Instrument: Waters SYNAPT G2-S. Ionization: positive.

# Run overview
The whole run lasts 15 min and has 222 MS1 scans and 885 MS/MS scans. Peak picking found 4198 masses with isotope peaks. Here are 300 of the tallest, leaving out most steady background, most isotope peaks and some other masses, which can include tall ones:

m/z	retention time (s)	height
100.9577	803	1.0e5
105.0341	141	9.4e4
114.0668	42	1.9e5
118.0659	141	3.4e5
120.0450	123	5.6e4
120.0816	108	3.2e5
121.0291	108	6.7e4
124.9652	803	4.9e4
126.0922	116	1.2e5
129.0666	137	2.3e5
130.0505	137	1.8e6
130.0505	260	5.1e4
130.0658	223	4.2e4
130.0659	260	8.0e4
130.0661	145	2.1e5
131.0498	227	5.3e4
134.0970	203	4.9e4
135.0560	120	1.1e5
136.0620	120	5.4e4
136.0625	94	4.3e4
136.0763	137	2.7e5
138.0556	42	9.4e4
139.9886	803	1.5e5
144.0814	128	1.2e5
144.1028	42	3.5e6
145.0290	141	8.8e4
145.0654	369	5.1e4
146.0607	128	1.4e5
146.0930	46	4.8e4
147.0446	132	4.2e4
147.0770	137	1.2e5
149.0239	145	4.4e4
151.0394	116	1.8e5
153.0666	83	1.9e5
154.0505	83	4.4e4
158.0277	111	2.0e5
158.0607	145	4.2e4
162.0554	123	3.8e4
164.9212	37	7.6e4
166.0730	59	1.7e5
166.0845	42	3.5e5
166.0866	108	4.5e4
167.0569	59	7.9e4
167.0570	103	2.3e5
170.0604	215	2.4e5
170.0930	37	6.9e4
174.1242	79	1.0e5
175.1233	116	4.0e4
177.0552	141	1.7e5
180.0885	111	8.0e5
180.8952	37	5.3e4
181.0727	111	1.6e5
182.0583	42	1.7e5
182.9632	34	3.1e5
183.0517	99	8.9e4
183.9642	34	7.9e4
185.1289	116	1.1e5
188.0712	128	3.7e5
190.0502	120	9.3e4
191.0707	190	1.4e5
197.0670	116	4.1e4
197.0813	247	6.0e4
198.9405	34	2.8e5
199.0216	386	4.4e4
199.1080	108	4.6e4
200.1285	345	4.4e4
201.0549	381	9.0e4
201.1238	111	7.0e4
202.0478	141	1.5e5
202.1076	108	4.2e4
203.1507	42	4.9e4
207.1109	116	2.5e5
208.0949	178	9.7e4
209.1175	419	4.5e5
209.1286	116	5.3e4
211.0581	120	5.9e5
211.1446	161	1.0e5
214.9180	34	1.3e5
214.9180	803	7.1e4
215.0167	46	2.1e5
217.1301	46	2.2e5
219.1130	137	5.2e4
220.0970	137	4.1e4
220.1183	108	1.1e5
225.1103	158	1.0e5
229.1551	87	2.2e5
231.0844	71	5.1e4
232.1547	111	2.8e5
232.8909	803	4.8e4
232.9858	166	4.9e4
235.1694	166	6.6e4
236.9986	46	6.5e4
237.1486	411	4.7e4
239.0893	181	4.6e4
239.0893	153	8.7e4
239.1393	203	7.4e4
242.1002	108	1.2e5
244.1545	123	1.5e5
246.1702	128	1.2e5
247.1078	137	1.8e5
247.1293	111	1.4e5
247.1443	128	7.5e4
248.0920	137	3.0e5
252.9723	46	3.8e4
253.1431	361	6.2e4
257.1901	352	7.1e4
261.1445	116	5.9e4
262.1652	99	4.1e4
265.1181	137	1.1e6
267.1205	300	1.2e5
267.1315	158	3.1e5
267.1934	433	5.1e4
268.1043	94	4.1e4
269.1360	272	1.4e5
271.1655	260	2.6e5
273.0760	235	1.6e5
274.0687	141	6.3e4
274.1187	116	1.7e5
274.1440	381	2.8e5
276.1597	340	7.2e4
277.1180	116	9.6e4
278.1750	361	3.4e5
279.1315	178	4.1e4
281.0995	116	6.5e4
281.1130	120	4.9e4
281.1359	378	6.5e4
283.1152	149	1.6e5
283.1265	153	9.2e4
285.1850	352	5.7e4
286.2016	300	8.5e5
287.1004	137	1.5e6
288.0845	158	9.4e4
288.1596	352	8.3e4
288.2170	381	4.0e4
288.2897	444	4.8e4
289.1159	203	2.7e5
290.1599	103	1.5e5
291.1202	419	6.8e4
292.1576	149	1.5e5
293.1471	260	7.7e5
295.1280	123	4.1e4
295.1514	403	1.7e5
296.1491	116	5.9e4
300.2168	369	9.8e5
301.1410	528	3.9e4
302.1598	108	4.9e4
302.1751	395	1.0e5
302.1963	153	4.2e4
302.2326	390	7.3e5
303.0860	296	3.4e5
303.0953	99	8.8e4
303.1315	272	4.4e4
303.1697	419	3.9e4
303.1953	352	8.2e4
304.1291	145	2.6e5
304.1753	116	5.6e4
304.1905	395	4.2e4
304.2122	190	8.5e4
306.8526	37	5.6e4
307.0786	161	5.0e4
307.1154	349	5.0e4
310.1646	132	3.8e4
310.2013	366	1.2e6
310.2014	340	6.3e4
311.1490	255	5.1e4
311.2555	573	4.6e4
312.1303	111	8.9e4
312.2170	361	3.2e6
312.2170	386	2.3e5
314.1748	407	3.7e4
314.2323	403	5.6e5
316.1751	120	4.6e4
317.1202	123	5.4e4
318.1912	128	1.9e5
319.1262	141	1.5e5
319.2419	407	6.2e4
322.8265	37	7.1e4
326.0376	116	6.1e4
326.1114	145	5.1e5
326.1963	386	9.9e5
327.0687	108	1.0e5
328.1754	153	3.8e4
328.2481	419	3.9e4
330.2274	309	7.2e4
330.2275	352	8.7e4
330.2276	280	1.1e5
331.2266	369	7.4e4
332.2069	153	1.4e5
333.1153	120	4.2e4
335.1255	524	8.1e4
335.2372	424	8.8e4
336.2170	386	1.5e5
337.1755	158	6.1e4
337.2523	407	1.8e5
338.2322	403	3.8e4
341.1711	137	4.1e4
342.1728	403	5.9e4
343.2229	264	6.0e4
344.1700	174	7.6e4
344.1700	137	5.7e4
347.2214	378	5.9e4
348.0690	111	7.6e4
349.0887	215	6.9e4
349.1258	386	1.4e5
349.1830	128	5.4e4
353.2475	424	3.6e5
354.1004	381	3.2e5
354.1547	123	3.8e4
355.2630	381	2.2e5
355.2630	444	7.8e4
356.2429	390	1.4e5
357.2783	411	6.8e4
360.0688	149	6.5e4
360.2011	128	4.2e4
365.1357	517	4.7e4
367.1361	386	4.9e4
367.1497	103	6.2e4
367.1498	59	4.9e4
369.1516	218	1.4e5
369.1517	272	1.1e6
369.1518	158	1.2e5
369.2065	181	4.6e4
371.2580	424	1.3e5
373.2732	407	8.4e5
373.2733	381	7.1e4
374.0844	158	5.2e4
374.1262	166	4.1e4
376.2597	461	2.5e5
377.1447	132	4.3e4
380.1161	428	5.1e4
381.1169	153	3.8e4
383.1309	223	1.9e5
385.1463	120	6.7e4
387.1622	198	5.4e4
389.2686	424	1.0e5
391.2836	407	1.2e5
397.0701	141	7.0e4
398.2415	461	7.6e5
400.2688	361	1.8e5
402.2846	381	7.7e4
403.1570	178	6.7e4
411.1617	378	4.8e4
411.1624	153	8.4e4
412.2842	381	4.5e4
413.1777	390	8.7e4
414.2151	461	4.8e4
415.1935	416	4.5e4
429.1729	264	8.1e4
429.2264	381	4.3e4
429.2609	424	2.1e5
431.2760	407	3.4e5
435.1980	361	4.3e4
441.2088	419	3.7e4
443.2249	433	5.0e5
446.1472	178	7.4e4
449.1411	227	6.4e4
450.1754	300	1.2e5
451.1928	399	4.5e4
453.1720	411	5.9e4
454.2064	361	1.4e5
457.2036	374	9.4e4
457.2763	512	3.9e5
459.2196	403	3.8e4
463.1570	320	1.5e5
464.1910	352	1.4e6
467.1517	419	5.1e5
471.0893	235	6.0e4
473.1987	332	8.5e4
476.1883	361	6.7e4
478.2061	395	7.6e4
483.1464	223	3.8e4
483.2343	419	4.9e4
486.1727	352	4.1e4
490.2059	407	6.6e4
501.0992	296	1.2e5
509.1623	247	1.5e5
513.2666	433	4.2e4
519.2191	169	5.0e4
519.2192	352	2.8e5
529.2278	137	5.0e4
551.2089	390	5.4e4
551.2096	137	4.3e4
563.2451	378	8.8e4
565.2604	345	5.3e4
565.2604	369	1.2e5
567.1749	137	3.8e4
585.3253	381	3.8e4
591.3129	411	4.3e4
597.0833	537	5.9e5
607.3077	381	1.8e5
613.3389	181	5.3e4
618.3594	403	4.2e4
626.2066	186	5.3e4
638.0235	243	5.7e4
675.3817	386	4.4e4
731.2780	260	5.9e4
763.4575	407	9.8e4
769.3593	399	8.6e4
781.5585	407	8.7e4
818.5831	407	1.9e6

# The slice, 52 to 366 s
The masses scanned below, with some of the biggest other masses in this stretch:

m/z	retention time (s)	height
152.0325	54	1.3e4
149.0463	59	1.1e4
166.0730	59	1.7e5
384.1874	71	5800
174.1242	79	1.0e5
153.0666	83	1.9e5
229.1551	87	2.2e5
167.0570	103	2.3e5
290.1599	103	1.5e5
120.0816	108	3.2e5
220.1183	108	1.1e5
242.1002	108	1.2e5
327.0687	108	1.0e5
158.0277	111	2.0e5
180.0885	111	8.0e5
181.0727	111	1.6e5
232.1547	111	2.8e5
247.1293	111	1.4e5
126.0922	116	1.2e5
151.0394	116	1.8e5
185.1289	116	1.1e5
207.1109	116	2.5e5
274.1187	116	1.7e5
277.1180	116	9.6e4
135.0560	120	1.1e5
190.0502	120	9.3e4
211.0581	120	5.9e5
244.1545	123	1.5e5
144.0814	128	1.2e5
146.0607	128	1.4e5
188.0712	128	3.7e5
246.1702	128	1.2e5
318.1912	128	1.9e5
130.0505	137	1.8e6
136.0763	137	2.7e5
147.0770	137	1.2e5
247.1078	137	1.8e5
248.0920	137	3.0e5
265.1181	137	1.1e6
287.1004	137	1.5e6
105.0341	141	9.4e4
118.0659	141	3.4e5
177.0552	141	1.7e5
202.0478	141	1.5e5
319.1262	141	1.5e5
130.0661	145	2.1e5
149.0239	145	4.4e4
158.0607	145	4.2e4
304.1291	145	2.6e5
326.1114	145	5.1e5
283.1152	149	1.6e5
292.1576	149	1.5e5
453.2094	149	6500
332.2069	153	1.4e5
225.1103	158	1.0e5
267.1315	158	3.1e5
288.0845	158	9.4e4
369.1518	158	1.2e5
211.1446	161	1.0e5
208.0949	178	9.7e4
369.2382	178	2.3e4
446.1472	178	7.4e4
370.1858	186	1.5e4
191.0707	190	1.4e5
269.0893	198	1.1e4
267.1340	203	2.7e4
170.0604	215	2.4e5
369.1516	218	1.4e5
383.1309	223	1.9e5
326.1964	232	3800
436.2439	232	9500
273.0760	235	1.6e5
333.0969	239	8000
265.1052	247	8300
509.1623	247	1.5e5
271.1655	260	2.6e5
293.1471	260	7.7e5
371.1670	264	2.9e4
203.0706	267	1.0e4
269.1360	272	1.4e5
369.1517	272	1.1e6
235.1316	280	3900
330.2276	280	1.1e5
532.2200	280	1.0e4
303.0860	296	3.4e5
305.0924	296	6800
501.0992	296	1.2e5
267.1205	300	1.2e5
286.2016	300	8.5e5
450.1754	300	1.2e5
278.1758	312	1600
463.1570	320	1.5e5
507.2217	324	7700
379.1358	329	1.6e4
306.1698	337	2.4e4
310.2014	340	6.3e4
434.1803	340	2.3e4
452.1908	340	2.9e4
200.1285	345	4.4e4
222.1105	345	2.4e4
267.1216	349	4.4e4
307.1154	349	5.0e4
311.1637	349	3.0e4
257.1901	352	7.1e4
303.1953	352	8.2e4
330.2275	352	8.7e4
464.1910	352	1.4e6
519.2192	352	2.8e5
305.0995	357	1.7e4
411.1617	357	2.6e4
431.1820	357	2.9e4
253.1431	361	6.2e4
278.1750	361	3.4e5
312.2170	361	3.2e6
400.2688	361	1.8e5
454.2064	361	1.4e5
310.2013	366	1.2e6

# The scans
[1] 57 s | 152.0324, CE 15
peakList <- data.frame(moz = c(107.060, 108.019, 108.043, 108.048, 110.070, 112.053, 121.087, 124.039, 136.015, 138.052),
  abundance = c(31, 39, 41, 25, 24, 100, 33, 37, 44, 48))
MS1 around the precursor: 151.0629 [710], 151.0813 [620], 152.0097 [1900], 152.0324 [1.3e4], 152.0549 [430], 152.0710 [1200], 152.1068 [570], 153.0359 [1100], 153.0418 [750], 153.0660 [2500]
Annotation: Losses from the precursor: CO to 124.039, CO2 to 108.043.

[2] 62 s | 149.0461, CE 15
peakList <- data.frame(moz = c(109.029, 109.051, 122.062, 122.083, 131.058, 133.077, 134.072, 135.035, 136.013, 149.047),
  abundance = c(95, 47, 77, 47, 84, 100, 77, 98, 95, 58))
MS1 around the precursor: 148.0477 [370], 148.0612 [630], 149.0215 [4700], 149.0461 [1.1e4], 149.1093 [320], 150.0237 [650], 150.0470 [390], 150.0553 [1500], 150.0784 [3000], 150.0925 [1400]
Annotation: Ion formula C6H5N4O+; adduct and structure open. This ion alone may not settle the call. Some main peaks are unassigned, so the spectrum may be mixed.

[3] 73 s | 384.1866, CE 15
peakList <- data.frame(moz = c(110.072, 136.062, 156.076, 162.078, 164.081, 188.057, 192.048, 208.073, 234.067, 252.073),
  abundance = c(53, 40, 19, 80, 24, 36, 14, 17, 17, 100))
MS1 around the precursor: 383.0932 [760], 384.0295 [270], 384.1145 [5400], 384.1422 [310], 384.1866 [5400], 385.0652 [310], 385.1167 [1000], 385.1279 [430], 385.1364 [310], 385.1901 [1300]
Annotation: No confident match or formula. The spectrum may be mixed.

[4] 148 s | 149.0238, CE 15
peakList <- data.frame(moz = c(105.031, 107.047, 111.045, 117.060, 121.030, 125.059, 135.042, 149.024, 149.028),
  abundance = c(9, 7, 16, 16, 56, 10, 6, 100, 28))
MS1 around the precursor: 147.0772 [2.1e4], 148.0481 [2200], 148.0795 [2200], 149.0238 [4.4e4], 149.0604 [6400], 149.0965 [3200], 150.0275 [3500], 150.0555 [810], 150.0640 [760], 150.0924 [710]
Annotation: Tentative composition C8H5O3+.

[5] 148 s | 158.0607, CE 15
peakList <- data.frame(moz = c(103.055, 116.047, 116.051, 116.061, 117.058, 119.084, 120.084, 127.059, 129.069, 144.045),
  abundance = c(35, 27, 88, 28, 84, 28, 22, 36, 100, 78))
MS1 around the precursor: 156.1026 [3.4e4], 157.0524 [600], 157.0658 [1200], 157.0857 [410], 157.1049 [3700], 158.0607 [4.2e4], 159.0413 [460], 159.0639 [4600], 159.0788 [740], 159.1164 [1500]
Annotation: Ion formula C10H8NO+; adduct and structure open. A better scan would help confirm this.

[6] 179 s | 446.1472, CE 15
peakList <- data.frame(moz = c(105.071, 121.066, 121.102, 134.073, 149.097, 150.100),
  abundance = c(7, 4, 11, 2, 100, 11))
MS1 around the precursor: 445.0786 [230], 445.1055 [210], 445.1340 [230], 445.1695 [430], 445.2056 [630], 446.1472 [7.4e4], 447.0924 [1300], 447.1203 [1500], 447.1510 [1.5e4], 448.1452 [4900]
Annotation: Low-mass fragments fit 121.102 C9H13+, 105.071 C8H9+. Ranked ion formulas (unconfirmed): C21H25N3O6P+, score 0.13.

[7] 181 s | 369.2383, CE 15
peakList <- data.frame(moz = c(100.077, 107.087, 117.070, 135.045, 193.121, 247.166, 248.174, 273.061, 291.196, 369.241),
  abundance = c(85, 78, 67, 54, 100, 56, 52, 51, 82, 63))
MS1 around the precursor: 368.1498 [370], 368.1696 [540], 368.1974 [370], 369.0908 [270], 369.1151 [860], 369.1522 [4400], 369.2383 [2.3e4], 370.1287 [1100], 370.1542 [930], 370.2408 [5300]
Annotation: Tentative composition C19H33N2O5+. A better scan would help confirm this.
Assigned peaks:
m/z 369.241 C19H33N2O5+ precursor
m/z 291.196 C18H27O3+ (loss of CH6N2O2)
m/z 247.166 C11H23N2O4+
m/z 135.045 C8H7O2+
m/z 117.070 C9H9+
m/z 107.087 C8H11+
m/z 100.077 C5H10NO+

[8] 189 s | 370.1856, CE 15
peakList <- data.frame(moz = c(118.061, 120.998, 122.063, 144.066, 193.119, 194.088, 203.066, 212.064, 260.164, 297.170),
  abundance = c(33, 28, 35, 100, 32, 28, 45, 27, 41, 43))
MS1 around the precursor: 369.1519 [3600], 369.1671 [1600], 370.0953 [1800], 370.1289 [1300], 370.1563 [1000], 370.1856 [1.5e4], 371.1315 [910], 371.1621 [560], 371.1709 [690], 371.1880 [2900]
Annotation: Low-mass fragments fit 144.066 C6H10NO3+.

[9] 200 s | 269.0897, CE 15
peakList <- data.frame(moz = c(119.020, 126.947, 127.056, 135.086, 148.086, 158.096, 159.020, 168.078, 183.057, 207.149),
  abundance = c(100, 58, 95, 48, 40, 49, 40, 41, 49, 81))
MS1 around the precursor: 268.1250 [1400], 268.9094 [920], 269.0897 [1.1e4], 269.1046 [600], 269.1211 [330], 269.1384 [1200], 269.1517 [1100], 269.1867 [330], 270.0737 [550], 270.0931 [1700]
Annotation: Low-mass fragments fit 158.096 C11H12N+.

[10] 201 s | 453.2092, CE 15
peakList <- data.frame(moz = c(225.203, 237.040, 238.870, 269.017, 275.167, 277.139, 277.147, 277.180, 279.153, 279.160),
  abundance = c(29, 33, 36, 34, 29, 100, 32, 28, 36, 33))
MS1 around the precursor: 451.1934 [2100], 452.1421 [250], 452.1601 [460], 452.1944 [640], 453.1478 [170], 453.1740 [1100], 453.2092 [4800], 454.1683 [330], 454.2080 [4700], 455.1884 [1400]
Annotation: Losses from the precursor: C6H8O6 to 277.180.

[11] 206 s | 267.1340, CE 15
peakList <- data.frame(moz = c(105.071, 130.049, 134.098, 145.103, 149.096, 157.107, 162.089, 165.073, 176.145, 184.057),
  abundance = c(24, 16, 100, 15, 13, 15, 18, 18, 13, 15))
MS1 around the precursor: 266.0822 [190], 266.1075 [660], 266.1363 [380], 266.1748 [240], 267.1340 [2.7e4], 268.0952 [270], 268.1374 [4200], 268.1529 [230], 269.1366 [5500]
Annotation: Ranked ion formulas (unconfirmed): C13H19N2O4+, score 0.17.

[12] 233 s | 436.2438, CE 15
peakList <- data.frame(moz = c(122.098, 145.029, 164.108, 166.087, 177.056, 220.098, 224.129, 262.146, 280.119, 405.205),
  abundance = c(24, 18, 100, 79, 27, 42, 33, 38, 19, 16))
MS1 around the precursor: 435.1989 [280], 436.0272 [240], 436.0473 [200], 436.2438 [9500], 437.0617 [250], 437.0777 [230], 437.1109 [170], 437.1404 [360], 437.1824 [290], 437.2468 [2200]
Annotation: Losses from the precursor: CH5N to 405.205. Low-mass fragments fit 122.098 C8H12N+.

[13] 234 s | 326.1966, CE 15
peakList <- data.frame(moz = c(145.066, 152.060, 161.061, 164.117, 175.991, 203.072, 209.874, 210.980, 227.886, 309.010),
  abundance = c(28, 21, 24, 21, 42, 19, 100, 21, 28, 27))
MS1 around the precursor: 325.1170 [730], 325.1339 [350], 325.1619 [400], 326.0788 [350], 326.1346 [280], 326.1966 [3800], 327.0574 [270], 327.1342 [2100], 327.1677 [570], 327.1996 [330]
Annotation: Unassigned.

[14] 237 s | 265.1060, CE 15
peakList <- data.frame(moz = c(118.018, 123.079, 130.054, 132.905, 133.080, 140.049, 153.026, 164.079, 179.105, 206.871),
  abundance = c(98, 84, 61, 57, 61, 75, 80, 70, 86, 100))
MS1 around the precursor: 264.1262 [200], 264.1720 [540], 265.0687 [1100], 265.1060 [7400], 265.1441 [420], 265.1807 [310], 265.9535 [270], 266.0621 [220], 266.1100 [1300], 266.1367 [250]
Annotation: Tentative composition C14H17O5+. This ion alone may not settle the call. Some main peaks are unassigned, so the spectrum may be mixed.

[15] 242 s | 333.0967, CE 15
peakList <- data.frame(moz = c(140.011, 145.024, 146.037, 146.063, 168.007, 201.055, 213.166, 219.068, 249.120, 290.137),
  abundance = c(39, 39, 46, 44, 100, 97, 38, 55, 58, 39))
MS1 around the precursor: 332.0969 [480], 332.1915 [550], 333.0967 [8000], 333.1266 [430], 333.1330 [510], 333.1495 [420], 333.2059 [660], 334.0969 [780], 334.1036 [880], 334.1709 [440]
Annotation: Losses from the precursor: C5H8O4 to 201.055.

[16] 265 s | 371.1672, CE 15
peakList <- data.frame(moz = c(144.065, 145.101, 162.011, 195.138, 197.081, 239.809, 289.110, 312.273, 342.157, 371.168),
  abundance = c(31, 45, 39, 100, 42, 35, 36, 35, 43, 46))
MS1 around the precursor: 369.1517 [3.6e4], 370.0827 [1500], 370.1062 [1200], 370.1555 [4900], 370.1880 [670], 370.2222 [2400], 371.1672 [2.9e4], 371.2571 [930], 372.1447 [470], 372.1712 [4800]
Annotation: Low-mass fragments fit 145.101 C11H13+, 144.065 C6H10NO3+.

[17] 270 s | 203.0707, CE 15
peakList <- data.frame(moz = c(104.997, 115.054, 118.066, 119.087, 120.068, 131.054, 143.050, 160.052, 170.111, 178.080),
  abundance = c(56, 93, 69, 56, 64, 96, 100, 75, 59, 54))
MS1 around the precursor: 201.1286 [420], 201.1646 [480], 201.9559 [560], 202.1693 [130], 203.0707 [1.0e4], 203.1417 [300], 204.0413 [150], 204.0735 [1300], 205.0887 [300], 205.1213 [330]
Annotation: Tentative composition C12H11O3+. Some main peaks are unassigned, so the spectrum may be mixed.

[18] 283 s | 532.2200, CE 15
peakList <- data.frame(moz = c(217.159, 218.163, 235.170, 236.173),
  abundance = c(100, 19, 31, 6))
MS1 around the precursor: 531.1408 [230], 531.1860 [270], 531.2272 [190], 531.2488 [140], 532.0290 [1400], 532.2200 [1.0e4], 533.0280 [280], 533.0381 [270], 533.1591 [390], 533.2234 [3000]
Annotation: Tentative composition C24H38NO10S+.
Assigned peaks:
m/z 235.170 C15H23O2+
m/z 217.159 C15H21O+

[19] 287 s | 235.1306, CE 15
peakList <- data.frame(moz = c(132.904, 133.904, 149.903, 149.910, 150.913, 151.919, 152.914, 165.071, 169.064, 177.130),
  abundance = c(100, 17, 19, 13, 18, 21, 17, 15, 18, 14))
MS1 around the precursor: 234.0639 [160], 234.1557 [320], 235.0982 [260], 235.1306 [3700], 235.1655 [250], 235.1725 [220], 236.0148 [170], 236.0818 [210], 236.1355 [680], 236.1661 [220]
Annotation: No annotation.

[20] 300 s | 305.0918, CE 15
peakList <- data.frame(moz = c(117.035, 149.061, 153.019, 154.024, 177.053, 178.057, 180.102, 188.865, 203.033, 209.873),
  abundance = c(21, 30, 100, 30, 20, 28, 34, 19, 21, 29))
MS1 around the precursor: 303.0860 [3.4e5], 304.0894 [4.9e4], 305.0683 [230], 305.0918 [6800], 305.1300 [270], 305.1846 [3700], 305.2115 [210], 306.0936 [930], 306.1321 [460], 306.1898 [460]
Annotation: Ranked ion formulas (unconfirmed): C10H17N4O5S+, score 0.14. The spectrum may be mixed.

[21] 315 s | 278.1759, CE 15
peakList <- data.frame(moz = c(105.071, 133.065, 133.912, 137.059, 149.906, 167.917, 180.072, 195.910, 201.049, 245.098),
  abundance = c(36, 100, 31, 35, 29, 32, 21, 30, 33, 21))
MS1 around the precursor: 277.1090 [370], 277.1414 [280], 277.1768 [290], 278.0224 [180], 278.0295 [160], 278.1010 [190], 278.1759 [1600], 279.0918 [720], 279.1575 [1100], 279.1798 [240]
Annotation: Tentative composition C16H24NO3+. Some main peaks are unassigned, so the spectrum may be mixed. The spectrum may be mixed.

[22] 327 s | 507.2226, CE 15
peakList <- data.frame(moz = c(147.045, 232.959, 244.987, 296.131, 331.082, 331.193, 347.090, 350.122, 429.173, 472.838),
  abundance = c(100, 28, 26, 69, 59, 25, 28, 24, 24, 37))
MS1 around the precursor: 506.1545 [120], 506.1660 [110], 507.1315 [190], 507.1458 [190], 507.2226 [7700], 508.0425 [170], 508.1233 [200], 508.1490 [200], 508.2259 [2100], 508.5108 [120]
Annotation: Tentative composition C26H35O10+. This ion alone may not settle the call. Some main peaks are unassigned, so the spectrum may be mixed.

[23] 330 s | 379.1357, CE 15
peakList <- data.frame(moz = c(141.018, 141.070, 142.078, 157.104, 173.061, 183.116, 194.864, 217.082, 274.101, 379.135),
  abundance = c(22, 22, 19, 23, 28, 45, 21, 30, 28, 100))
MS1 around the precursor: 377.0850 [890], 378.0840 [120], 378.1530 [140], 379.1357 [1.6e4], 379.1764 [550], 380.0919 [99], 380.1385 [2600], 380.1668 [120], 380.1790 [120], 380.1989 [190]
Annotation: Losses from the precursor: C6H10O5 to 217.082. Low-mass fragments fit 141.070 C11H9+.

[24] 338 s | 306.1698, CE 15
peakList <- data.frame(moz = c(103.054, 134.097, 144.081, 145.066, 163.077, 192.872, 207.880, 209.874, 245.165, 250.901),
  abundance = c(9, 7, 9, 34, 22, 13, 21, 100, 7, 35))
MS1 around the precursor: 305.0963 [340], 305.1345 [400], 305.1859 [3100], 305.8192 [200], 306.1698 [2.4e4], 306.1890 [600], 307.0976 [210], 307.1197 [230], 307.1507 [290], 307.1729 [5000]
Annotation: Tentative composition C17H24NO4+. Some main peaks are unassigned, so the spectrum may be mixed.

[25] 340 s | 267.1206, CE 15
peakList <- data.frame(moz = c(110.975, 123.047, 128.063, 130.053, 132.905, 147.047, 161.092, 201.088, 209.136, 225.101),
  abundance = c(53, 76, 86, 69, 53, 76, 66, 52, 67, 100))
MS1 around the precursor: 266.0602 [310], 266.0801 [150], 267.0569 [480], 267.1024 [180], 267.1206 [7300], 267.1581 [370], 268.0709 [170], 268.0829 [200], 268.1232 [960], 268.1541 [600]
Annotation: Tentative composition C14H19O5+. A better scan would help confirm this. Some main peaks are unassigned, so the spectrum may be mixed.

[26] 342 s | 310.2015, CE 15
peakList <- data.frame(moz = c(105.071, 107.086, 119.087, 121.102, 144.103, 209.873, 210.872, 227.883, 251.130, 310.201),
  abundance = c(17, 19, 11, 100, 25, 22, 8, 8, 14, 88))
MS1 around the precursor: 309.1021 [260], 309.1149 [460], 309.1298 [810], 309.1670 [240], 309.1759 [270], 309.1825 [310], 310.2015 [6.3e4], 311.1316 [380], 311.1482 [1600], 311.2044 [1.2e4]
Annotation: A weak lead: CAR 10:3, C17H27NO4, [M+H]+.
Assigned peaks:
m/z 310.201 C17H28NO4+ precursor
m/z 144.103 C7H14NO2+
m/z 121.102 C9H13+
m/z 119.087 C9H11+
m/z 107.086 C8H11+
m/z 105.071 C8H9+

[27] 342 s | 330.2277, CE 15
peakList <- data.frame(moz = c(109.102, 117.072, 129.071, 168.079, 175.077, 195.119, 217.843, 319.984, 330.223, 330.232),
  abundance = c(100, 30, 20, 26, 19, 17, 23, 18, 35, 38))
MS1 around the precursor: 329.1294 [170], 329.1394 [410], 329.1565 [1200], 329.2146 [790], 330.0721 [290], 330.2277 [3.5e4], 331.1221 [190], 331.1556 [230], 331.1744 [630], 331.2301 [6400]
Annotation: Tentative composition C17H32NO5+. A better scan would help confirm this.
Assigned peaks:
m/z 330.232 C17H32NO5+ precursor
m/z 175.077 C11H11O2+
m/z 129.071 C10H9+
m/z 109.102 C8H13+

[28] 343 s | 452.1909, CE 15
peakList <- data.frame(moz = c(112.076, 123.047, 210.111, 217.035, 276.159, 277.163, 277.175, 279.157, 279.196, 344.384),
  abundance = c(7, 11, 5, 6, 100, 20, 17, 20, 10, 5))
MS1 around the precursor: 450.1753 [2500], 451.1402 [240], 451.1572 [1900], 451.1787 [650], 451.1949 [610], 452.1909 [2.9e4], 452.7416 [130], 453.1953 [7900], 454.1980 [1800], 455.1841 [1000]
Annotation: Tentative composition C22H30NO9+.
Assigned peaks:
m/z 279.196 C17H27O3+
m/z 279.157 C16H23O4+
m/z 276.159 C16H22NO3+
m/z 217.035 C8H9O7+
m/z 210.111 C11H16NO3+
m/z 112.076 C6H10NO+

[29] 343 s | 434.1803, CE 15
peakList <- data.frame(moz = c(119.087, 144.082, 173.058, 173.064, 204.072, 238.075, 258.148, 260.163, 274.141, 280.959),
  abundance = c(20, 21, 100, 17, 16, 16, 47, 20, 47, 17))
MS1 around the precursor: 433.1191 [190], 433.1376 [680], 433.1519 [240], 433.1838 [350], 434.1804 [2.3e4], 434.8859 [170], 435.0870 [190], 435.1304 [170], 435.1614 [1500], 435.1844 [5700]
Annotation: Tentative composition C22H28NO8+.

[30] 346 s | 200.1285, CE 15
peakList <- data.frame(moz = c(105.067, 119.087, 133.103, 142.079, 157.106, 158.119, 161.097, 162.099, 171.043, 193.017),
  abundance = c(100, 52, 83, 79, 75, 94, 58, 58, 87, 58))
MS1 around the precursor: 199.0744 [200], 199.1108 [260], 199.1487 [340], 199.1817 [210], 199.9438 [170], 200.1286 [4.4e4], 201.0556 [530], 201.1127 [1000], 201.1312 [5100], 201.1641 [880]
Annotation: Tentative composition C10H18NO3+. Some main peaks are unassigned, so the spectrum may be mixed.

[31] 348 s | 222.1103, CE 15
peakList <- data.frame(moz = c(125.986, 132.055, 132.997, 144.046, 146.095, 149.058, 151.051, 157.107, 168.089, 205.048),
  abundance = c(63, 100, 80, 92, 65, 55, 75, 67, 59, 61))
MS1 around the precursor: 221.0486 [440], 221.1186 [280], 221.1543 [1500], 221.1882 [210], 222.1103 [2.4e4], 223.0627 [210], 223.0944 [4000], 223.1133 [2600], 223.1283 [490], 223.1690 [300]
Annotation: Tentative composition C10H17NNaO3+. This ion alone may not settle the call. Some main peaks are unassigned, so the spectrum may be mixed.

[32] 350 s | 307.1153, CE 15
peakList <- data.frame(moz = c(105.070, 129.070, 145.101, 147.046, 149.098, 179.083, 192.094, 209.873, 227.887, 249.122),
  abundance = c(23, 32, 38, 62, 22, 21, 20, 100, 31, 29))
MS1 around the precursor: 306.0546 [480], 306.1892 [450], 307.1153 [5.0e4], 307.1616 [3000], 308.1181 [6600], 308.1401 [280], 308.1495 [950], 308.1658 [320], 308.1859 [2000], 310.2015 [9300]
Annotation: Low-mass fragments fit 145.101 C11H13+, 129.070 C10H9+.

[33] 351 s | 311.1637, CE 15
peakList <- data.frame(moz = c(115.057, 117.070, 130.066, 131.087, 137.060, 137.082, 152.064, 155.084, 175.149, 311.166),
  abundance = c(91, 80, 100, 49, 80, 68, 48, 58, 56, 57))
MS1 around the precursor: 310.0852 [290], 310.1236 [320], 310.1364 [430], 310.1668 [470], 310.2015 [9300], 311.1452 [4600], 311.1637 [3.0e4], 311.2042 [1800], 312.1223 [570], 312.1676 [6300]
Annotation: Low-mass fragments fit 131.087 C10H11+, 130.066 C9H8N+, 117.070 C9H9+.

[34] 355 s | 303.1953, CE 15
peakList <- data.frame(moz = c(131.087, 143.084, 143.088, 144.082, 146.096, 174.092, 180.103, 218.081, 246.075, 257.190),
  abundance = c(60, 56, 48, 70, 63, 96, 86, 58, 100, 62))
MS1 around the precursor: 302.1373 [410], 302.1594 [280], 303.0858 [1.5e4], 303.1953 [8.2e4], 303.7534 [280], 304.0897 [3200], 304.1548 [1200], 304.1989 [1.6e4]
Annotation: Losses from the precursor: CH2O2 to 257.190. Low-mass fragments fit 131.087 C10H11+.

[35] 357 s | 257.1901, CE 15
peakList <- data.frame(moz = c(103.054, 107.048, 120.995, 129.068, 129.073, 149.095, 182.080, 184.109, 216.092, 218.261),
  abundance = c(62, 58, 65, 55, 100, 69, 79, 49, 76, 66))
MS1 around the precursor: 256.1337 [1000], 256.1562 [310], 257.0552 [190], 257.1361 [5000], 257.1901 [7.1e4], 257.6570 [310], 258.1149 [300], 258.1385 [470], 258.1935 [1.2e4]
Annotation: Tentative composition C18H25O+. A better scan would help confirm this. Some main peaks are unassigned, so the spectrum may be mixed.

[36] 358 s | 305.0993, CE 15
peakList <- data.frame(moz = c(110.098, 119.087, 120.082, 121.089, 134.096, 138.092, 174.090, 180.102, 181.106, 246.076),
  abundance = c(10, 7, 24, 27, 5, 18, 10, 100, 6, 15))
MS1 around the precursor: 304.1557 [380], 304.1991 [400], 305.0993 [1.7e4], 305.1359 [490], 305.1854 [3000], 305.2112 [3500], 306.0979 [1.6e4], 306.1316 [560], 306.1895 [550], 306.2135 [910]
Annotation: Low-mass fragments fit 120.082 C8H10N+, 119.087 C9H11+.

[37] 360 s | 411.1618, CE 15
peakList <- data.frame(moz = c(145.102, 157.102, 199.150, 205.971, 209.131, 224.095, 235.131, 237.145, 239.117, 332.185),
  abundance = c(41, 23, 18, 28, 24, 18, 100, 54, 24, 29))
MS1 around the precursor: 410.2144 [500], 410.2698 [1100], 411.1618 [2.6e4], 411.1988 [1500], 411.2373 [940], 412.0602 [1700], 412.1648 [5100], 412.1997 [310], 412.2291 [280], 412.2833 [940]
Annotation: Losses from the precursor: C6H8O6 to 235.131. Low-mass fragments fit 157.102 C12H13+, 145.102 C11H13+.

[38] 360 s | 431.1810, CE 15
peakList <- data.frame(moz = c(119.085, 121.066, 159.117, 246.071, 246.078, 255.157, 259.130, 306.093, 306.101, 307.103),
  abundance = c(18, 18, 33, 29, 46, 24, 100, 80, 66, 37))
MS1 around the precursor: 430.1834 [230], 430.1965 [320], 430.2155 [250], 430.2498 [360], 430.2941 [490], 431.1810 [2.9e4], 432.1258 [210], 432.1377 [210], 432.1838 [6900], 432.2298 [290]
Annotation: Tentative composition C22H27N2O7+. A better scan would help confirm this.
Assigned peaks:
m/z 259.130 C11H19N2O5+
m/z 246.078 C13H12NO4+
m/z 159.117 C12H15+
m/z 121.066 C8H9O+
m/z 119.085 C9H11+

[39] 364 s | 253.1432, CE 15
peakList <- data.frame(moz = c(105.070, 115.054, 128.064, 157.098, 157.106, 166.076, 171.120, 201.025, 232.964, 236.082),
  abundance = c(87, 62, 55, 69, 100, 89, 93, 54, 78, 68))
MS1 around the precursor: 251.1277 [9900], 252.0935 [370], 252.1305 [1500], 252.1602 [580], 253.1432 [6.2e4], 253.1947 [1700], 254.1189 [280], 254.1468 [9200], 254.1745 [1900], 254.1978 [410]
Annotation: Tentative composition C14H21O4+. A better scan would help confirm this. Some main peaks are unassigned, so the spectrum may be mixed.

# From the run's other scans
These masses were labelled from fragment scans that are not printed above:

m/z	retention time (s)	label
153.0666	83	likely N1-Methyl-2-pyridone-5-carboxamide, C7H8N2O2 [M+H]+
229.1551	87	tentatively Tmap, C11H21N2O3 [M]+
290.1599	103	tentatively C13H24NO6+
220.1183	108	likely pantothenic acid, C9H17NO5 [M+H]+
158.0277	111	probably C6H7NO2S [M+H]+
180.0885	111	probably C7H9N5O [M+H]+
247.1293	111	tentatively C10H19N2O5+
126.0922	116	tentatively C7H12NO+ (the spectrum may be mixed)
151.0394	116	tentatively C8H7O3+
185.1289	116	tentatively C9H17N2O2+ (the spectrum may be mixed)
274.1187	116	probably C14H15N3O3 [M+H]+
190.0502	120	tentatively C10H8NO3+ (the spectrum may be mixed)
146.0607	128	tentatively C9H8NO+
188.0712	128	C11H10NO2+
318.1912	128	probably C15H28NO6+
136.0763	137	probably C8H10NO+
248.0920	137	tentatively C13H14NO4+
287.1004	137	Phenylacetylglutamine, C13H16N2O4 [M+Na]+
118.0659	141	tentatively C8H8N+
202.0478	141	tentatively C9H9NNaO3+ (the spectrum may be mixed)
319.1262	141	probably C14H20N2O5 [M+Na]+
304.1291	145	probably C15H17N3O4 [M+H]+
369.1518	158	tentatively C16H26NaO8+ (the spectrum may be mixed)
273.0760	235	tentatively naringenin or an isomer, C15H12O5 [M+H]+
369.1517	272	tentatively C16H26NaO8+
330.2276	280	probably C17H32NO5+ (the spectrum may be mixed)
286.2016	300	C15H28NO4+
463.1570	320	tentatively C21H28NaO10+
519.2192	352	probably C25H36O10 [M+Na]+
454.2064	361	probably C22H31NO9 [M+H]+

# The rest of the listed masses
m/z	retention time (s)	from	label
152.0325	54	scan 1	not assigned
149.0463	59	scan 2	probably C6H5N4O+ (the spectrum may be mixed)
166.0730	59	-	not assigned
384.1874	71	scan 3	not assigned
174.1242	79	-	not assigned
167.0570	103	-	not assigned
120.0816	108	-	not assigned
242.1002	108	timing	probably [M+Na]+ of the molecule that gives 220.1183 (likely pantothenic acid)
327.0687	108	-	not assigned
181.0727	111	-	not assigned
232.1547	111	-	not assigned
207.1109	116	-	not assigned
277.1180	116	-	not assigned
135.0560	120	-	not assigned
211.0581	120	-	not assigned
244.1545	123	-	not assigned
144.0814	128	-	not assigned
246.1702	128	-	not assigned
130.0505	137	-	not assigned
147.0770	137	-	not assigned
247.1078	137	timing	probably [M+H-H2O]+ of the molecule that gives 287.1004 (Phenylacetylglutamine)
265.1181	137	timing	probably [M+H]+ of the molecule that gives 287.1004 (Phenylacetylglutamine)
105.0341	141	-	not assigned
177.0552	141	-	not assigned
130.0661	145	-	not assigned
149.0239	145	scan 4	tentatively C8H5O3+
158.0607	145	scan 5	probably C10H8NO+
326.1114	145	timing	probably [M+Na]+ of the molecule that gives 304.1291 (C15H17N3O4)
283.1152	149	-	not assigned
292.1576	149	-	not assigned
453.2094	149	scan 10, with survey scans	probably an isotope peak of 451.2143
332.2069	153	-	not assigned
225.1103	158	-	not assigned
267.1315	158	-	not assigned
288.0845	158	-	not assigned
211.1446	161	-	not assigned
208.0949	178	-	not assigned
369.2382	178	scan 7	tentatively C19H33N2O5+
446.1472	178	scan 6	not assigned
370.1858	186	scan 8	not assigned
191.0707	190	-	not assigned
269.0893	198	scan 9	not assigned
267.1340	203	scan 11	not assigned
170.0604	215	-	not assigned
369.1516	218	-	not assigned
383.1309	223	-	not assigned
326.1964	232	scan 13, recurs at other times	not assigned (perhaps background, or a peak's tail)
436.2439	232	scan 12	not assigned
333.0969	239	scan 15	not assigned
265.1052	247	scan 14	tentatively C14H17O5+ (the spectrum may be mixed)
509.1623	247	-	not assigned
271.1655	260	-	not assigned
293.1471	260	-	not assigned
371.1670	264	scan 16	not assigned
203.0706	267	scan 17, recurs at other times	tentatively C12H11O3+ (the spectrum may be mixed) (perhaps background, or a peak's tail)
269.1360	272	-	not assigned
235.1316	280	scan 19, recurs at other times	not assigned (perhaps background, or a peak's tail)
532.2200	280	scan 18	tentatively C24H38NO10S+
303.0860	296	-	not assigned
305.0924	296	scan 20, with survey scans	probably an isotope peak of 303.0860
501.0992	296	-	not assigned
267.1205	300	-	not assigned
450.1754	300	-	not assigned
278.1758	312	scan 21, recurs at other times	tentatively C16H24NO3+ (the spectrum may be mixed) (perhaps background, or a peak's tail)
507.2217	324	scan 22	tentatively C26H35O10+ (the spectrum may be mixed)
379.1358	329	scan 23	not assigned
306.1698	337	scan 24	tentatively C17H24NO4+ (the spectrum may be mixed)
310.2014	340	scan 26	tentatively CAR 10:3, C17H27NO4 [M+H]+
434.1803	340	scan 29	tentatively C22H28NO8+
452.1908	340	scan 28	tentatively C22H30NO9+
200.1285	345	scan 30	tentatively C10H18NO3+ (the spectrum may be mixed)
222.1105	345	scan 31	tentatively C10H17NNaO3+ (the spectrum may be mixed)
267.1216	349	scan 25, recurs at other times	tentatively C14H19O5+ (the spectrum may be mixed) (perhaps background, or a peak's tail)
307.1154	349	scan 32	not assigned
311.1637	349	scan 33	not assigned
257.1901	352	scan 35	tentatively C18H25O+ (the spectrum may be mixed)
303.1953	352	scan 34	not assigned
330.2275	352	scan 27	tentatively C17H32NO5+
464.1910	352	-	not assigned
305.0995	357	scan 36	not assigned
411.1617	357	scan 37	not assigned
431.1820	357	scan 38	tentatively C22H27N2O7+
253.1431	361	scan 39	tentatively C14H21O4+ (the spectrum may be mixed)
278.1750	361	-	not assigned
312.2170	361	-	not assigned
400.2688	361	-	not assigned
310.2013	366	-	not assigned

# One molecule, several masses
- At 108 s, 2 masses probably come from one molecule, likely pantothenic acid (C9H17NO5): 220.1183 [M+H]+ and 242.1002 [M+Na]+.
- At 137 s, 3 masses probably come from one molecule, Phenylacetylglutamine (C13H16N2O4): 287.1004 [M+Na]+, 265.1181 [M+H]+ and 247.1078 [M+H-H2O]+.
- At 145 s, 2 masses probably come from one molecule, C15H17N3O4: 304.1291 [M+H]+ and 326.1114 [M+Na]+.